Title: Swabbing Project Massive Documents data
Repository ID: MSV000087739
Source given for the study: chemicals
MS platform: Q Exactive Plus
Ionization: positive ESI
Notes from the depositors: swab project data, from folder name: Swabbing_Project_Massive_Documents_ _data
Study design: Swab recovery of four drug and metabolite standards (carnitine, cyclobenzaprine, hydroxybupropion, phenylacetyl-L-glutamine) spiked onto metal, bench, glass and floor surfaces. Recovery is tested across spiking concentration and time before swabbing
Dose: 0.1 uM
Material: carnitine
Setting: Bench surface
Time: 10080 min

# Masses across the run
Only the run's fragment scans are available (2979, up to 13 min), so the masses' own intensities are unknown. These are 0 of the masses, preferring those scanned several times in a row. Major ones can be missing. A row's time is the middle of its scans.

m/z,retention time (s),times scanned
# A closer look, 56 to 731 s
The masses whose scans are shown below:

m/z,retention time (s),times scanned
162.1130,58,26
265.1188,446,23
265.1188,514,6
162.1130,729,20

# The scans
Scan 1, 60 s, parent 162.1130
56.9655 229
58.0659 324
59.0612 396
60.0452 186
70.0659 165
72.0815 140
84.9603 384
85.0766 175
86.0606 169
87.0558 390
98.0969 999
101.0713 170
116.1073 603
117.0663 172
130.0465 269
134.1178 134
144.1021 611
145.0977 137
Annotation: Ion formula C7H16NO3+; adduct and structure open.
Annotated peaks: 58.0659: C3H8N+ (C4H8O3 lost); 60.0452: C2H6NO+ (C5H10O2 lost); 70.0659: C4H8N+ (C3H8O3 lost); 72.0815: C4H10N+ (C3H6O3 lost); 86.0606: C4H8NO+ (C3H8O2 lost); 98.0969: C6H12N+ (CH2O2 + H2O lost); 116.1073: C6H14NO+ (CH2O2 lost); 134.1178: C6H16NO2+ (CO lost); 144.1021: C7H14NO2+ (H2O lost)

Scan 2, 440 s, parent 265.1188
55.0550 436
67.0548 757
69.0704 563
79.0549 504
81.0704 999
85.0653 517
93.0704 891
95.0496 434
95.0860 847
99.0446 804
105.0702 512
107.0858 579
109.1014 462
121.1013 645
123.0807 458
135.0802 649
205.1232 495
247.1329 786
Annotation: Ion formula C13H17N2O4+; adduct and structure open.
Annotated peaks: 55.0550: C4H7+; 67.0548: C5H7+ (C8H10N2O4 lost); 69.0704: C5H9+ (C8H8N2O4 lost); 79.0549: C6H7+ (C7H10N2O4 lost); 81.0704: C6H9+ (C7H8N2O4 lost); 85.0653: C5H9O+ (C8H8N2O3 lost); 93.0704: C7H9+ (C6H8N2O4 lost); 95.0496: C6H7O+ (C7H10N2O3 lost); 95.0860: C7H11+ (C6H6N2O4 lost); 99.0446: C5H7O2+ (C8H10N2O2 lost); 105.0702: C8H9+ (C5H8N2O4 lost); 107.0858: C8H11+ (C5H6N2O4 lost); 109.1014: C8H13+ (C5H4N2O4 lost); 123.0807: C8H11O+ (C5H6N2O3 lost); 135.0802: C9H11O+ (C4H6N2O3 lost)

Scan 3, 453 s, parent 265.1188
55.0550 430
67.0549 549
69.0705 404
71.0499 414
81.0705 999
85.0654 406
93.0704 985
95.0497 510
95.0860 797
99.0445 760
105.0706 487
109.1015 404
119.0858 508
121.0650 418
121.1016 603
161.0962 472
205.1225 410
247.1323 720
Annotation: Ion formula C13H17N2O4+; adduct and structure open.
Annotated peaks: 55.0550: C4H7+; 67.0549: C5H7+ (C8H10N2O4 lost); 69.0705: C5H9+ (C8H8N2O4 lost); 71.0499: C4H7O+ (C9H10N2O3 lost); 81.0705: C6H9+ (C7H8N2O4 lost); 85.0654: C5H9O+ (C8H8N2O3 lost); 93.0704: C7H9+ (C6H8N2O4 lost); 95.0497: C6H7O+ (C7H10N2O3 lost); 95.0860: C7H11+ (C6H6N2O4 lost); 99.0445: C5H7O2+ (C8H10N2O2 lost); 105.0706: C8H9+ (C5H8N2O4 lost); 109.1015: C8H13+ (C5H4N2O4 lost); 119.0858: C9H11+ (C4H6N2O4 lost); 121.0650: C8H9O+ (C5H8N2O3 lost); 161.0962: C11H13O+ (C2H4N2O3 lost)

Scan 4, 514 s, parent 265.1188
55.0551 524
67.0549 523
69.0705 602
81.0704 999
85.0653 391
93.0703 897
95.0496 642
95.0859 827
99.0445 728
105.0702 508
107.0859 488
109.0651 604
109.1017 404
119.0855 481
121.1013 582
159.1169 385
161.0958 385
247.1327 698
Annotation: Ion formula C13H17N2O4+; adduct and structure open.
Annotated peaks: 55.0551: C4H7+; 67.0549: C5H7+ (C8H10N2O4 lost); 69.0705: C5H9+ (C8H8N2O4 lost); 81.0704: C6H9+ (C7H8N2O4 lost); 85.0653: C5H9O+ (C8H8N2O3 lost); 93.0703: C7H9+ (C6H8N2O4 lost); 95.0496: C6H7O+ (C7H10N2O3 lost); 95.0859: C7H11+ (C6H6N2O4 lost); 99.0445: C5H7O2+ (C8H10N2O2 lost); 105.0702: C8H9+ (C5H8N2O4 lost); 107.0859: C8H11+ (C5H6N2O4 lost); 109.0651: C7H9O+ (C6H8N2O3 lost); 109.1017: C8H13+ (C5H4N2O4 lost); 119.0855: C9H11+ (C4H6N2O4 lost); 159.1169: C12H15+ (CH2N2O4 lost); 161.0958: C11H13O+ (C2H4N2O3 lost)

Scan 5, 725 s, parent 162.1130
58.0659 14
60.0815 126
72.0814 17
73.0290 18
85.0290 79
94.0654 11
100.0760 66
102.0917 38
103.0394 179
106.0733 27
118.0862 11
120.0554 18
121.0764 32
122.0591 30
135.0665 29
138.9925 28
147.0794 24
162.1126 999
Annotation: Ion formula C7H16NO3+; adduct and structure open.
Annotated peaks: 58.0659: C3H8N+ (C4H8O3 lost); 60.0815: C3H10N+ (C4H6O3 lost); 72.0814: C4H10N+ (C3H6O3 lost); 73.0290: C3H5O2+ (C4H11NO lost); 85.0290: C4H5O2+; 94.0654: C6H8N+; 100.0760: C5H10NO+ (C2H6O2 lost); 102.0917: C5H12NO+ (C2H4O2 lost); 103.0394: C4H7O3+ (C3H9N lost); 118.0862: C5H12NO2+ (C2H4O lost); 162.1126: C7H16NO3+ precursor

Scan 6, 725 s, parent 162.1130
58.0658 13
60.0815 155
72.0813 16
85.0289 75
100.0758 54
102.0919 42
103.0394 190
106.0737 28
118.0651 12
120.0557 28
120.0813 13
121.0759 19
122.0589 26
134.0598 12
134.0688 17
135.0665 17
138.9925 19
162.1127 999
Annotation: Ion formula C7H16NO3+; adduct and structure open.
Annotated peaks: 58.0658: C3H8N+ (C4H8O3 lost); 60.0815: C3H10N+ (C4H6O3 lost); 72.0813: C4H10N+ (C3H6O3 lost); 85.0289: C4H5O2+; 100.0758: C5H10NO+ (C2H6O2 lost); 102.0919: C5H12NO+ (C2H4O2 lost); 103.0394: C4H7O3+ (C3H9N lost); 162.1127: C7H16NO3+ precursor

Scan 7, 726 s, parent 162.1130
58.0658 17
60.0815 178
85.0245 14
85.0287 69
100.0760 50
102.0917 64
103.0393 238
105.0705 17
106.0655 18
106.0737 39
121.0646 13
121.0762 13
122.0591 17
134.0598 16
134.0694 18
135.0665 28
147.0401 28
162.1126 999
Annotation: Ion formula C7H16NO3+; adduct and structure open.
Annotated peaks: 58.0658: C3H8N+ (C4H8O3 lost); 60.0815: C3H10N+ (C4H6O3 lost); 85.0287: C4H5O2+; 100.0760: C5H10NO+ (C2H6O2 lost); 102.0917: C5H12NO+ (C2H4O2 lost); 103.0393: C4H7O3+ (C3H9N lost); 162.1126: C7H16NO3+ precursor

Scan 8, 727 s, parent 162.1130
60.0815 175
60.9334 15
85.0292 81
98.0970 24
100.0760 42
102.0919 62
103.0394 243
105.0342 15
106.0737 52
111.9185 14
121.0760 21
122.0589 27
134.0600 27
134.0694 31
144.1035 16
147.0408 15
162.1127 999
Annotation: Ion formula C7H16NO3+; adduct and structure open.
Annotated peaks: 60.0815: C3H10N+ (C4H6O3 lost); 85.0292: C4H5O2+; 98.0970: C6H12N+ (CH2O2 + H2O lost); 100.0760: C5H10NO+ (C2H6O2 lost); 102.0919: C5H12NO+ (C2H4O2 lost); 103.0394: C4H7O3+ (C3H9N lost); 162.1127: C7H16NO3+ precursor

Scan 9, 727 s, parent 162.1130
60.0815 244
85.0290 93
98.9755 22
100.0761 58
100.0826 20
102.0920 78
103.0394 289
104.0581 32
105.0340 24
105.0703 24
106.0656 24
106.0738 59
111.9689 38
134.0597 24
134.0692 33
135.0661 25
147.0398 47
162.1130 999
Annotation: Ion formula C7H16NO3+; adduct and structure open.
Annotated peaks: 60.0815: C3H10N+ (C4H6O3 lost); 85.0290: C4H5O2+; 100.0761: C5H10NO+ (C2H6O2 lost); 102.0920: C5H12NO+ (C2H4O2 lost); 103.0394: C4H7O3+ (C3H9N lost); 162.1130: C7H16NO3+ precursor

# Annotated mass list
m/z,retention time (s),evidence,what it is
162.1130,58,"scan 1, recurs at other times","C7H16NO3+ (perhaps background, or a peak's tail)"
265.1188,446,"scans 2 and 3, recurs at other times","C13H17N2O4+ (perhaps background, or a peak's tail)"
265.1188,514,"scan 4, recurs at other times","C13H17N2O4+ (perhaps background, or a peak's tail)"
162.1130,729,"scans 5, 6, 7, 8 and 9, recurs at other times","C7H16NO3+ (perhaps background, or a peak's tail)"